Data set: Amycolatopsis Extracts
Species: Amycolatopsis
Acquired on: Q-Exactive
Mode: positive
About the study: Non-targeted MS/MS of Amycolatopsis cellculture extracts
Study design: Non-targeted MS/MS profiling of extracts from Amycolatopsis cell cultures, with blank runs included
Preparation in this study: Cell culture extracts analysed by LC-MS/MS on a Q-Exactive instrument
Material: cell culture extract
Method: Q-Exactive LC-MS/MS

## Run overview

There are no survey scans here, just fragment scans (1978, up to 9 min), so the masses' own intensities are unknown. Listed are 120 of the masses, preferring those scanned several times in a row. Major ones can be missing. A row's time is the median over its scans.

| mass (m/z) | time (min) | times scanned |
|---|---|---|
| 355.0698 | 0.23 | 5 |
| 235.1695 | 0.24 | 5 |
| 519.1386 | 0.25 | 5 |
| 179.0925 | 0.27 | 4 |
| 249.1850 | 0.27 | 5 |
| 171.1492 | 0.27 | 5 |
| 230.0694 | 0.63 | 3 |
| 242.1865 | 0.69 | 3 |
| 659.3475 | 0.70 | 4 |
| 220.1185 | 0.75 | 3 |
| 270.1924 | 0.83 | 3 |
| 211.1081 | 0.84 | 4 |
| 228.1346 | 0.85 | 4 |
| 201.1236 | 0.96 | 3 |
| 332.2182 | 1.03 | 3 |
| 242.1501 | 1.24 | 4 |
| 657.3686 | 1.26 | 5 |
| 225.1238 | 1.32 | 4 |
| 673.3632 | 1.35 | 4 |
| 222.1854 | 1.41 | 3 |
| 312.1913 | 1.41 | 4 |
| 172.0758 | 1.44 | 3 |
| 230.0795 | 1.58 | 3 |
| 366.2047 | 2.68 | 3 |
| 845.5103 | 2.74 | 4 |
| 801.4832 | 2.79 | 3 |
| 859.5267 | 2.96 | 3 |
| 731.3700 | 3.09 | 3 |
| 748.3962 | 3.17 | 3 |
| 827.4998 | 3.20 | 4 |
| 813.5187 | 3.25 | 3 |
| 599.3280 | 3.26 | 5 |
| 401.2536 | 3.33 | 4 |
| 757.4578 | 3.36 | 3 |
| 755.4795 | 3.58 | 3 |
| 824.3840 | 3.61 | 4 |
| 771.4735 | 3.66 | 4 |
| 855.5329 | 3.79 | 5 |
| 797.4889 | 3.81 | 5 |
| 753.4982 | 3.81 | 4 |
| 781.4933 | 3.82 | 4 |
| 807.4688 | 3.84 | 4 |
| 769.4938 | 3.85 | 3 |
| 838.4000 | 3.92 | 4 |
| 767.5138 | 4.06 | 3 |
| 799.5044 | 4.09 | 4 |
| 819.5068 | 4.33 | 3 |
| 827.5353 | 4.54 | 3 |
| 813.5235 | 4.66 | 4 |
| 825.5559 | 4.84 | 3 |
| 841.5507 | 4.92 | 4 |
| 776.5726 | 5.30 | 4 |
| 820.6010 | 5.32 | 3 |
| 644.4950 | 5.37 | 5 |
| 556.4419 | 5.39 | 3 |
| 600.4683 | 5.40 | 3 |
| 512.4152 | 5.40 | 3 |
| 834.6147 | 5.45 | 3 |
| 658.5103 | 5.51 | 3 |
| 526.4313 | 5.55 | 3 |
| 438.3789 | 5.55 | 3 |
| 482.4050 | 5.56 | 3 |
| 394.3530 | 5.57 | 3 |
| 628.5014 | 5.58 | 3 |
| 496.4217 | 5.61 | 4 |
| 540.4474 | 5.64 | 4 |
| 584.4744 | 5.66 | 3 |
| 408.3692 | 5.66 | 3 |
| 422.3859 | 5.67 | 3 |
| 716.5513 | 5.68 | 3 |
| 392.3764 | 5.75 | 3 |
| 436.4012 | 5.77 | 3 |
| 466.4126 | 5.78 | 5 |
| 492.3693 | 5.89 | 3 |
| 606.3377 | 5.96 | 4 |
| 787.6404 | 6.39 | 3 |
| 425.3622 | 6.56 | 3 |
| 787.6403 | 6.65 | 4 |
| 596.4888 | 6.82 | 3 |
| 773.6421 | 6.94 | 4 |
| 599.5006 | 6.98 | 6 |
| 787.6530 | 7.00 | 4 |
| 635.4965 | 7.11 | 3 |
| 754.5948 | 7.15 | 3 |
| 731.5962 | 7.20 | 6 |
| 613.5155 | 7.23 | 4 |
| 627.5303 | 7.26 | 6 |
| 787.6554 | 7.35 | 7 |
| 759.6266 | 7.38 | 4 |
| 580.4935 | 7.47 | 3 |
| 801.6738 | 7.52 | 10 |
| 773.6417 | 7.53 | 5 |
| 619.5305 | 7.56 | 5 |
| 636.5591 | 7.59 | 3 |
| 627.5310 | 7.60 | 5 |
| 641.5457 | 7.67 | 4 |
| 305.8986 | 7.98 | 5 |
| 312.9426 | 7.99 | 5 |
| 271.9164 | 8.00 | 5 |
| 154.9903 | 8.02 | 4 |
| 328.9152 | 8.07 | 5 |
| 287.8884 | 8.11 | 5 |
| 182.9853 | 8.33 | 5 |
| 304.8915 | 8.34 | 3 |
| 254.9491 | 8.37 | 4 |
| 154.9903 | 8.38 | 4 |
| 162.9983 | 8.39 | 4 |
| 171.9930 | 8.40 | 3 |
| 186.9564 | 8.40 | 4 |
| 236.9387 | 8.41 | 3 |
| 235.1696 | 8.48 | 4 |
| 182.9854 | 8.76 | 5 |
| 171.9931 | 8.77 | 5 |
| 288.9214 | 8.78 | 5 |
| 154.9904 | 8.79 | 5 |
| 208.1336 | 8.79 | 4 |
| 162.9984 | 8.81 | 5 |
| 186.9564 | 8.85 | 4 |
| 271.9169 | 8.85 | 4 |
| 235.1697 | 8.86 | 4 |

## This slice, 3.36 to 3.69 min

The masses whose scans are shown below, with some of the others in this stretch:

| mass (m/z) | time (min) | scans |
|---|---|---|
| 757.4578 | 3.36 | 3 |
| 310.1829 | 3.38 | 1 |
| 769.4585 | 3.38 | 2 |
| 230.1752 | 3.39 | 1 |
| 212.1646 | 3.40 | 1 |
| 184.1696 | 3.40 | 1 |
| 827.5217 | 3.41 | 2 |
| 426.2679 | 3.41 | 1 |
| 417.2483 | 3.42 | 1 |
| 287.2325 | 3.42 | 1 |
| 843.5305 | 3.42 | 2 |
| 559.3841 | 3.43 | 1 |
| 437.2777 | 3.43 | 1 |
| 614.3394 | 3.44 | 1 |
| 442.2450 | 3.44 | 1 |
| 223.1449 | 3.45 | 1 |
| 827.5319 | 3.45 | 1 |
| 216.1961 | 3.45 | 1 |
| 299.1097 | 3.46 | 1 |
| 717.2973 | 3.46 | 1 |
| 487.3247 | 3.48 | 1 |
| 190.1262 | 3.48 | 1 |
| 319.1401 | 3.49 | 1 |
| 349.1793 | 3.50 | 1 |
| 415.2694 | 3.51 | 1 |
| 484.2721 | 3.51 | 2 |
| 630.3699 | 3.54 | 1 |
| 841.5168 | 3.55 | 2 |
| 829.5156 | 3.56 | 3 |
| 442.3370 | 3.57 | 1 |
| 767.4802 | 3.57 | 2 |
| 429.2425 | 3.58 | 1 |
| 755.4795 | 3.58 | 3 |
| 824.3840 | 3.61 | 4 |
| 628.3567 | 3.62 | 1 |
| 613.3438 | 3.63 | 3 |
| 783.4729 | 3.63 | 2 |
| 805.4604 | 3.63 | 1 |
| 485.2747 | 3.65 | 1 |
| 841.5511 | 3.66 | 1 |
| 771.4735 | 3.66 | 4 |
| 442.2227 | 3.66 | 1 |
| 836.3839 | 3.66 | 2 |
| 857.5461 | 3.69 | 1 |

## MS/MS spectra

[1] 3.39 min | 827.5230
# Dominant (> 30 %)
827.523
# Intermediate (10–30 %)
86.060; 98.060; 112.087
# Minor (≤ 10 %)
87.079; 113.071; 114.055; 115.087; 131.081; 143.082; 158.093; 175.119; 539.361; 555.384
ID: Small ions: 131.081 C5H11N2O2+, 115.087 C5H11N2O+, 114.055 C5H8NO2+, 113.071 C5H9N2O+, 86.060 C4H8NO+. Formula: undetermined. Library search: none.

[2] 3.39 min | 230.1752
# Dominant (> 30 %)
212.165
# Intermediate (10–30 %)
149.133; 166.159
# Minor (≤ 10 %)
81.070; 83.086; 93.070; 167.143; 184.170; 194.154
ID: Ion C12H24NO3+, likely [M+H]+ of C12H23NO3; structure open. Confidence 0.98. Class: Fatty Acyls.
Fragment ions:
- 212.165: C12H22NO2+ (H2O lost)
- 194.154: C12H20NO+ (2 H2O lost)
- 184.170: C11H22NO+ (CH2O2 lost)
- 167.143: C11H19O+ (CH5NO2 lost)
- 166.159: C11H20N+ (CH2O2 + H2O lost)
- 149.133: C11H17+
- 93.070: C7H9+
- 83.086: C6H11+
- 81.070: C6H9+
Structure candidates for C12H23NO3 [M+H]+, most likely first:
- 12-amino-12-oxododecanoic acid, NC(=O)CCCCCCCCCCC(=O)O (in silico): 21%
- not listed: 79%

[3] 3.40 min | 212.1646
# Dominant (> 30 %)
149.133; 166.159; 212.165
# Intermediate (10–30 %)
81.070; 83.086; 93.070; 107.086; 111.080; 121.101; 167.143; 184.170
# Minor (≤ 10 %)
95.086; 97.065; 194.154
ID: Elutes with scan 2, and the two masses fit one molecule, C12H23NO3, as [M+H]+ there and [M+H-H2O]+ here. The ion is then C12H22NO2+.
Fragment ions:
- 212.165: precursor
- 194.154: C12H20NO+ (H2O lost)
- 184.170: C11H22NO+ (CO lost)
- 167.143: C11H19O+ (CH3NO lost)
- 166.159: C11H20N+ (CH2O2 lost)
- 149.133: C11H17+ (CH5NO2 lost)
- 121.101: C9H13+ (C3H9NO2 lost)
- 111.080: C7H11O+
- 107.086: C8H11+
- 97.065: C6H9O+
- 95.086: C7H11+
- 93.070: C7H9+
- 83.086: C6H11+
- 81.070: C6H9+

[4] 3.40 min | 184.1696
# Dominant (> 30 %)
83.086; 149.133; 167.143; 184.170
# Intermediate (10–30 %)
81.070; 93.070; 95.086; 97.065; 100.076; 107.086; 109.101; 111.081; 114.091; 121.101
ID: Composition C11H22NO+; not identified further. Confidence 1.00.
Fragment ions:
- 184.170: precursor
- 167.143: C11H19O+ (NH3 lost)
- 149.133: C11H17+ (H2O + NH3 lost)
- 121.101: C9H13+
- 114.091: C6H12NO+ (C5H10 lost)
- 111.081: C7H11O+ (C4H11N lost)
- 109.101: C8H13+ (C3H9NO lost)
- 107.086: C8H11+
- 100.076: C5H10NO+ (C6H12 lost)
- 97.065: C6H9O+ (C5H13N lost)
- 95.086: C7H11+ (C4H11NO lost)
- 93.070: C7H9+
- 83.086: C6H11+
- 81.070: C6H9+

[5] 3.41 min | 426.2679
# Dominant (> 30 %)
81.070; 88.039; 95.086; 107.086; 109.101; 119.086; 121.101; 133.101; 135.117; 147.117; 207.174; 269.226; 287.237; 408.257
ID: Ion C23H40NO4S+, likely [M+H]+ of C23H39NO4S; structure open. Confidence 0.93.
Fragment ions:
- 408.257: C23H38NO3S+ (H2O lost)
- 287.237: C20H31O+
- 269.226: C20H29+
- 207.174: C14H23O+
- 147.117: C11H15+
- 135.117: C10H15+
- 133.101: C10H13+
- 121.101: C9H13+
- 119.086: C9H11+
- 109.101: C8H13+
- 107.086: C8H11+
- 95.086: C7H11+
- 88.039: C3H6NO2+
- 81.070: C6H9+

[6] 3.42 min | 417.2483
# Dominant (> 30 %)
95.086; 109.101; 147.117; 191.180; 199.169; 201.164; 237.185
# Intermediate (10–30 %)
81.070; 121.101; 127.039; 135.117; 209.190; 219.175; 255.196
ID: Ion formula probably C21H37O8+. Confidence 0.83.
Fragment ions:
- 255.196: C15H27O3+
- 237.185: C15H25O2+
- 219.175: C15H23O+
- 209.190: C14H25O+
- 201.164: C15H21+
- 199.169: C12H23O2+
- 191.180: C14H23+
- 147.117: C11H15+
- 135.117: C10H15+
- 127.039: C6H7O3+
- 121.101: C9H13+
- 109.101: C8H13+
- 95.086: C7H11+
- 81.070: C6H9+

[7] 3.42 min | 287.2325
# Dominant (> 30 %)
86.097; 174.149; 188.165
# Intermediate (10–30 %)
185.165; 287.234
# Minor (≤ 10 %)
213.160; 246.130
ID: Ion C15H31N2O3+, likely [M+H]+ of C15H30N2O3; structure open. Confidence 0.98.
Fragment ions:
- 287.234: precursor
- 213.160: C11H21N2O2+ (C4H10O lost)
- 188.165: C10H22NO2+ (C5H9NO lost)
- 185.165: C10H21N2O+
- 174.149: C9H20NO2+
- 86.097: C5H12N+

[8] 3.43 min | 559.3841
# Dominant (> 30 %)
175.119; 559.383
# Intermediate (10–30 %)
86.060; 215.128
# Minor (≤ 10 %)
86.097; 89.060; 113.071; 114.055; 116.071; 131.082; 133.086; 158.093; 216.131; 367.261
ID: Small ions: 133.086 C6H13O3+, 131.082 C5H11N2O2+, 116.071 C5H10NO2+, 114.055 C5H8NO2+, 113.071 C5H9N2O+, 89.060 C4H9O2+, 86.097 C5H12N+, 86.060 C4H8NO+. Formula: undetermined. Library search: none.

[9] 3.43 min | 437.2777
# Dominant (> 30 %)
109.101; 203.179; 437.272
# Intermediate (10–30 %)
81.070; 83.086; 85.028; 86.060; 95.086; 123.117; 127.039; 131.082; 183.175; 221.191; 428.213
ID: Small ions: 131.082 C5H11N2O2+, 127.039 C6H7O3+, 123.117 C9H15+, 109.101 C8H13+, 95.086 C7H11+, 86.060 C4H8NO+, 85.028 C4H5O2+, 83.086 C6H11+, 81.070 C6H9+. Formula: undetermined. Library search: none.

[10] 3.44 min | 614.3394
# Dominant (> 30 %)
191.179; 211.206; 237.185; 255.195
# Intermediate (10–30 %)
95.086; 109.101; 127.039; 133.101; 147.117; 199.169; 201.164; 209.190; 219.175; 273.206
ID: Ion formula probably C27H52NO14+. Confidence 0.67.
Fragment ions:
- 273.206: C15H29O4+
- 255.195: C15H27O3+
- 237.185: C15H25O2+
- 219.175: C15H23O+
- 211.206: C14H27O+
- 209.190: C14H25O+
- 201.164: C15H21+
- 199.169: C12H23O2+
- 191.179: C14H23+
- 147.117: C11H15+
- 133.101: C10H13+
- 127.039: C6H7O3+
- 109.101: C8H13+
- 95.086: C7H11+

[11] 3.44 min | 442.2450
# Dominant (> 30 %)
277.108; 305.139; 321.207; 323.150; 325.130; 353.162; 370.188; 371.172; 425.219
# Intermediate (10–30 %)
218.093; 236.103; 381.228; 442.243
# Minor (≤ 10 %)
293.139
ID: Ion C23H32N5O4+, likely [M+H]+ of C23H31N5O4; structure open. Confidence 0.73.
Fragment ions:
- 442.243: precursor
- 425.219: C23H29N4O4+ (NH3 lost)
- 381.228: C22H29N4O2+ (CH3NO2 lost)
- 371.172: C19H23N4O4+ (C4H9N lost)
- 370.188: C19H24N5O3+ (C4H8O lost)
- 353.162: C19H21N4O3+ (C4H11NO lost)
- 325.130: C17H17N4O3+
- 323.150: C18H19N4O2+
- 293.139: C17H17N4O+
- 236.103: C11H14N3O3+
- 218.093: C11H12N3O2+

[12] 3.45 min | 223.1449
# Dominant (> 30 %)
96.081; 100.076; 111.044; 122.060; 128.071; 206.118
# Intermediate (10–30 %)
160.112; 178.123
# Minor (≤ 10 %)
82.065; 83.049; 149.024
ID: Losses from the precursor: NH3 to 206.118, CH3NO to 178.123. Candidate ion formulas, none certain: C12H19N2O2+, score 0.90. Under C12H19N2O2+: assigned product ions: 206.118 C12H16NO2+, 178.123 C11H16NO+, 160.112 C11H14N+, 128.071 C6H10NO2+, 122.060 C7H8NO+, 111.044 C6H7O2+, 100.076 C5H10NO+, 96.081 C6H10N+, 83.049 C5H7O+, 82.065 C5H8N+. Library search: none.

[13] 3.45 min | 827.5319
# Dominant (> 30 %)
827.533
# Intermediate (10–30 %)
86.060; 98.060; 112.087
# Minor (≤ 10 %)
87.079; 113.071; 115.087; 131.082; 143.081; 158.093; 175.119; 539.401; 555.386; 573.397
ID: Ion C38H71N10O10+, likely [M+H]+ of C38H70N10O10; structure open. Confidence 0.86.
Fragment ions:
- 827.533: precursor
- 175.119: C6H15N4O2+
- 158.093: C6H12N3O2+
- 143.081: C6H11N2O2+
- 131.082: C5H11N2O2+
- 115.087: C5H11N2O+
- 113.071: C5H9N2O+
- 112.087: C5H10N3+
- 98.060: C5H8NO+
- 86.060: C4H8NO+

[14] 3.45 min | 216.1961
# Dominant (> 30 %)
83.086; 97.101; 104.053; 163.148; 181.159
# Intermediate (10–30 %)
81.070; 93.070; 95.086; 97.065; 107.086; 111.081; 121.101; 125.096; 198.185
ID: Composition C12H26NO2+; not identified further. Confidence 1.00.
Fragment ions:
- 198.185: C12H24NO+ (H2O lost)
- 181.159: C12H21O+ (H2O + NH3 lost)
- 163.148: C12H19+ (2 H2O + NH3 lost)
- 121.101: C9H13+
- 111.081: C7H11O+
- 107.086: C8H11+
- 97.101: C7H13+
- 97.065: C6H9O+
- 95.086: C7H11+
- 93.070: C7H9+
- 83.086: C6H11+
- 81.070: C6H9+

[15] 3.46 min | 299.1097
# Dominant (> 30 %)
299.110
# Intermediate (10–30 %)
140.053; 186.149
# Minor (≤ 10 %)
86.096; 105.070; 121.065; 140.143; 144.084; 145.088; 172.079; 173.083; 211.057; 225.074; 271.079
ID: Losses from the precursor: C2H4 to 271.079. Small ions: 105.070 C8H9+, 86.096 C5H12N+. Possible markers: 86.096 (leucine or isoleucine immonium). Formula: undetermined. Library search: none.

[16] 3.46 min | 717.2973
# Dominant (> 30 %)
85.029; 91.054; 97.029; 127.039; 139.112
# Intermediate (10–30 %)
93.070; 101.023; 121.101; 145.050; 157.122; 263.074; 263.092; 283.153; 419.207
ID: Ion formula probably C33H49O17+. Confidence 0.60.
Fragment ions:
- 419.207: C23H31O7+
- 283.153: C15H23O5+
- 263.092: C14H15O5+
- 157.122: C9H17O2+
- 145.050: C6H9O4+
- 139.112: C9H15O+
- 127.039: C6H7O3+
- 121.101: C9H13+
- 101.023: C4H5O3+
- 97.029: C5H5O2+
- 93.070: C7H9+
- 91.054: C7H7+
- 85.029: C4H5O2+

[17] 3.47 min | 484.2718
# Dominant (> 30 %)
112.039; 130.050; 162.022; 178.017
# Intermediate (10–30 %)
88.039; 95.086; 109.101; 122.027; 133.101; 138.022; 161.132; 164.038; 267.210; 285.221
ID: Ion C25H42NO6S+, likely [M+H]+ of C25H41NO6S; structure open. Confidence 0.92.
Fragment ions:
- 285.221: C20H29O+
- 267.210: C20H27+
- 178.017: C5H8NO4S+
- 164.038: C5H10NO3S+
- 162.022: C5H8NO3S+
- 161.132: C12H17+
- 138.022: C3H8NO3S+
- 133.101: C10H13+
- 130.050: C5H8NO3+
- 122.027: C3H8NO2S+
- 112.039: C5H6NO2+
- 109.101: C8H13+
- 95.086: C7H11+
- 88.039: C3H6NO2+

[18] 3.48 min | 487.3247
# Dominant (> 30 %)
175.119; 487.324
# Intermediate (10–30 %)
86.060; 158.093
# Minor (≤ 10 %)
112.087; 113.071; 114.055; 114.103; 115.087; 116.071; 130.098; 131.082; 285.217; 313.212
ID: Ion formula probably C22H43N6O6+. Confidence 0.65.
Fragment ions:
- 487.324: precursor
- 313.212: C16H29N2O4+
- 285.217: C15H29N2O3+
- 175.119: C6H15N4O2+
- 158.093: C6H12N3O2+
- 131.082: C5H11N2O2+
- 130.098: C5H12N3O+
- 116.071: C5H10NO2+
- 115.087: C5H11N2O+
- 114.103: C5H12N3+
- 114.055: C5H8NO2+
- 113.071: C5H9N2O+
- 112.087: C5H10N3+
- 86.060: C4H8NO+

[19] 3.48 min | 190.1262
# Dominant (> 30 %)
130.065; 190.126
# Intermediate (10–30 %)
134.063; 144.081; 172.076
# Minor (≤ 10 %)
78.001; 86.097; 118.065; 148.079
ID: Composition C9H20NOS+; not identified further.

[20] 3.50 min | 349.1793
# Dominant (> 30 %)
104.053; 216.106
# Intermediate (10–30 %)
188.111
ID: Ion formula probably C15H29N2O5S+. Confidence 0.73.
Fragment ions:
- 216.106: C10H18NO2S+
- 188.111: C9H18NOS+
- 104.053: C4H10NS+

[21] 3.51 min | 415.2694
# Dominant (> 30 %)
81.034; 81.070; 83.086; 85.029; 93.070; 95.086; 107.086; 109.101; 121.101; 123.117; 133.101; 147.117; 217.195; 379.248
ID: Losses from the precursor: 2 H2O to 379.248. Small ions: 147.117 C11H15+, 133.101 C10H13+, 123.117 C9H15+, 121.101 C9H13+, 109.101 C8H13+, 107.086 C8H11+, 95.086 C7H11+, 93.070 C7H9+, 85.029 C4H5O2+, 83.086 C6H11+, 81.070 C6H9+, 81.034 C5H5O+. Formula: undetermined. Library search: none.

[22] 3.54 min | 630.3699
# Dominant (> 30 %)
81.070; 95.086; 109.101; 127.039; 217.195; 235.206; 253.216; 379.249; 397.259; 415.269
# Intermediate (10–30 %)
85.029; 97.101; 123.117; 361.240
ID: Ion formula probably C28H56NO14+. Another ion of the same compound would help confirm this. Confidence 0.75.
Fragment ions:
- 253.216: C16H29O2+
- 235.206: C16H27O+
- 217.195: C16H25+
- 127.039: C6H7O3+
- 123.117: C9H15+
- 109.101: C8H13+
- 97.101: C7H13+
- 95.086: C7H11+
- 85.029: C4H5O2+
- 81.070: C6H9+

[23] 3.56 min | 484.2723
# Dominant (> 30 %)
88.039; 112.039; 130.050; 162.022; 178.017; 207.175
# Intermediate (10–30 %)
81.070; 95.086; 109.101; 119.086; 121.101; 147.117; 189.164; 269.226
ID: Composition C25H42NO6S+; not identified further. Confidence 0.93.
Fragment ions:
- 269.226: C20H29+
- 207.175: C14H23O+
- 189.164: C14H21+
- 178.017: C5H8NO4S+
- 162.022: C5H8NO3S+
- 147.117: C11H15+
- 130.050: C5H8NO3+
- 121.101: C9H13+
- 119.086: C9H11+
- 112.039: C5H6NO2+
- 109.101: C8H13+
- 95.086: C7H11+
- 88.039: C3H6NO2+
- 81.070: C6H9+

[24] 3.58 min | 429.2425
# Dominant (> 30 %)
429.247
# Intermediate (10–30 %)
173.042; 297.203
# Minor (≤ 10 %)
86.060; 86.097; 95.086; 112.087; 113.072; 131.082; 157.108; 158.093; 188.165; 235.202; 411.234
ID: Small ions: 157.108 C6H13N4O+, 113.072 C5H9N2O+, 112.087 C5H10N3+, 95.086 C7H11+, 86.097 C5H12N+, 86.060 C4H8NO+. Possible markers: 86.097 (leucine or isoleucine immonium). Formula: undetermined. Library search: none.

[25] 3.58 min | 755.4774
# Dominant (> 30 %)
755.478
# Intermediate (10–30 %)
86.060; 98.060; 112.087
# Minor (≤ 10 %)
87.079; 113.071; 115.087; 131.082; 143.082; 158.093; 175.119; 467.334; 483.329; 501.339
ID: Small ions: 143.082 C6H11N2O2+, 131.082 C5H11N2O2+, 115.087 C5H11N2O+, 113.071 C5H9N2O+, 86.060 C4H8NO+. Formula: undetermined. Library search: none.

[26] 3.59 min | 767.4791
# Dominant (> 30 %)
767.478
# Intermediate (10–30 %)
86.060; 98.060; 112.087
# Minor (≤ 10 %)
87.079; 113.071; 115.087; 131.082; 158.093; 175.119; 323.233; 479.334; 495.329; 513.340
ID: Small ions: 131.082 C5H11N2O2+, 115.087 C5H11N2O+, 113.071 C5H9N2O+, 112.087 C5H10N3+, 86.060 C4H8NO+. Formula: undetermined. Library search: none.

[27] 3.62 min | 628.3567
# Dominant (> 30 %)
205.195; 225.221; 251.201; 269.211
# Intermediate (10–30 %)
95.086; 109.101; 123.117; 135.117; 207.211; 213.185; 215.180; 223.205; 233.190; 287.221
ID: Small ions: 135.117 C10H15+, 123.117 C9H15+, 109.101 C8H13+, 95.086 C7H11+. Formula: undetermined. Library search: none.

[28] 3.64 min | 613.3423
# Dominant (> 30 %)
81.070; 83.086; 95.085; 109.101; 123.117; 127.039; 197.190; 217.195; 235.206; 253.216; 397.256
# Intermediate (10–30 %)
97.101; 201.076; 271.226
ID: Ion C28H53O14+, likely [M+H]+ of C28H52O14; structure open. Confidence 0.78.
Fragment ions:
- 271.226: C16H31O3+
- 253.216: C16H29O2+
- 235.206: C16H27O+
- 217.195: C16H25+
- 201.076: C9H13O5+
- 197.190: C13H25O+
- 127.039: C6H7O3+
- 123.117: C9H15+
- 109.101: C8H13+
- 97.101: C7H13+
- 95.085: C7H11+
- 83.086: C6H11+
- 81.070: C6H9+

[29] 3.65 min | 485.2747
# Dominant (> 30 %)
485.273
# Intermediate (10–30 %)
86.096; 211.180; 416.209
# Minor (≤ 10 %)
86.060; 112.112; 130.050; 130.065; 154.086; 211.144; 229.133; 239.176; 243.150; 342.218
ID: Small ions: 130.065 C9H8N+, 130.050 C5H8NO3+, 112.112 C7H14N+, 86.096 C5H12N+, 86.060 C4H8NO+. Possible markers: 130.065 (indole methylene), 86.096 (leucine or isoleucine immonium). Formula: undetermined. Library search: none.

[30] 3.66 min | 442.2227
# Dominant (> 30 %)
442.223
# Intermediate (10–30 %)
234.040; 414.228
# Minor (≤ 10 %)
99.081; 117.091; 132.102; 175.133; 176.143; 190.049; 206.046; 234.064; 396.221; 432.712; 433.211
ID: Ion C25H32NO6+, likely [M+H]+ of C25H31NO6; structure open. Confidence 0.92.
Fragment ions:
- 442.223: precursor
- 414.228: C24H32NO5+ (CO lost)
- 234.040: C11H8NO5+
- 206.046: C10H8NO4+
- 190.049: C10H8NO3+
- 176.143: C12H18N+
- 175.133: C9H19O3+
- 132.102: C6H14NO2+
- 117.091: C6H13O2+
- 99.081: C6H11O+

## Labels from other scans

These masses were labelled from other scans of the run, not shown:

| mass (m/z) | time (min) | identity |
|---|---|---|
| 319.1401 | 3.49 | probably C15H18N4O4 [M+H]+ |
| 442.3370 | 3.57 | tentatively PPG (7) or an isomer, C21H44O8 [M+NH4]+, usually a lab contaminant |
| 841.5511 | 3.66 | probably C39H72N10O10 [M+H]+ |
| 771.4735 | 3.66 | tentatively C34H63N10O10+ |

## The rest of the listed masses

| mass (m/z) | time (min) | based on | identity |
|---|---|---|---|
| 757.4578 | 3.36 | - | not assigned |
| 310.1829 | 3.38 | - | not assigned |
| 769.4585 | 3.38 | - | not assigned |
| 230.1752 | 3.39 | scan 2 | probably C12H23NO3 [M+H]+ |
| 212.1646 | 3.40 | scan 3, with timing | probably [M+H-H2O]+ of the molecule that gives 230.1752 (C12H23NO3) |
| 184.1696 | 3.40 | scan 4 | C11H22NO+ |
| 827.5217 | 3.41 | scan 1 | not assigned |
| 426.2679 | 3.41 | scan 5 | probably C23H39NO4S [M+H]+ |
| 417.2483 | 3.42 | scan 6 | tentatively C21H37O8+ |
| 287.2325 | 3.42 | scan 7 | probably C15H30N2O3 [M+H]+ |
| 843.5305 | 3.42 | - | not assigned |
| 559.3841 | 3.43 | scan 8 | not assigned |
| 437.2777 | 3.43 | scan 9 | not assigned |
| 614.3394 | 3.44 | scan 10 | tentatively C27H52NO14+ |
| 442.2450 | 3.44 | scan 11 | probably C23H31N5O4 [M+H]+ |
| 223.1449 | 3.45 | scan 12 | not assigned |
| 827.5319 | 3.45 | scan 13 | probably C38H70N10O10 [M+H]+ |
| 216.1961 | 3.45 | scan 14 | C12H26NO2+ |
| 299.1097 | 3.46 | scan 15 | not assigned |
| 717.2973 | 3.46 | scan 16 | tentatively C33H49O17+ |
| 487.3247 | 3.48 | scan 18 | tentatively C22H43N6O6+ |
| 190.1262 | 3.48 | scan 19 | probably C9H20NOS+ |
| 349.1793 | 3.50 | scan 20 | tentatively C15H29N2O5S+ |
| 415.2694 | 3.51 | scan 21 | not assigned |
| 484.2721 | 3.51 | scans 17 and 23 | probably C25H41NO6S [M+H]+ |
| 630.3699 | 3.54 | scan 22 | tentatively C28H56NO14+ |
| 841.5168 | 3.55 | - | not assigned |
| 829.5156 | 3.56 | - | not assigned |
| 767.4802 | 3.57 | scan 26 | not assigned |
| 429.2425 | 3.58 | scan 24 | not assigned |
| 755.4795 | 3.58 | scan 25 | not assigned |
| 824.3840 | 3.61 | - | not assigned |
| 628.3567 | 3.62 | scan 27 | not assigned |
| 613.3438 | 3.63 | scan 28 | probably C28H52O14 [M+H]+ |
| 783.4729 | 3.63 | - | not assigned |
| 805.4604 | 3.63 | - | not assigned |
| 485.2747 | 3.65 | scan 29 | not assigned |
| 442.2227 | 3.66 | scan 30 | probably C25H31NO6 [M+H]+ |
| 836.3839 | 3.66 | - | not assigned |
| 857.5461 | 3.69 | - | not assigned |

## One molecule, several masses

- At 3.39 min, 2 masses probably come from one molecule, C12H23NO3: 230.1752 [M+H]+ and 212.1646 [M+H-H2O]+.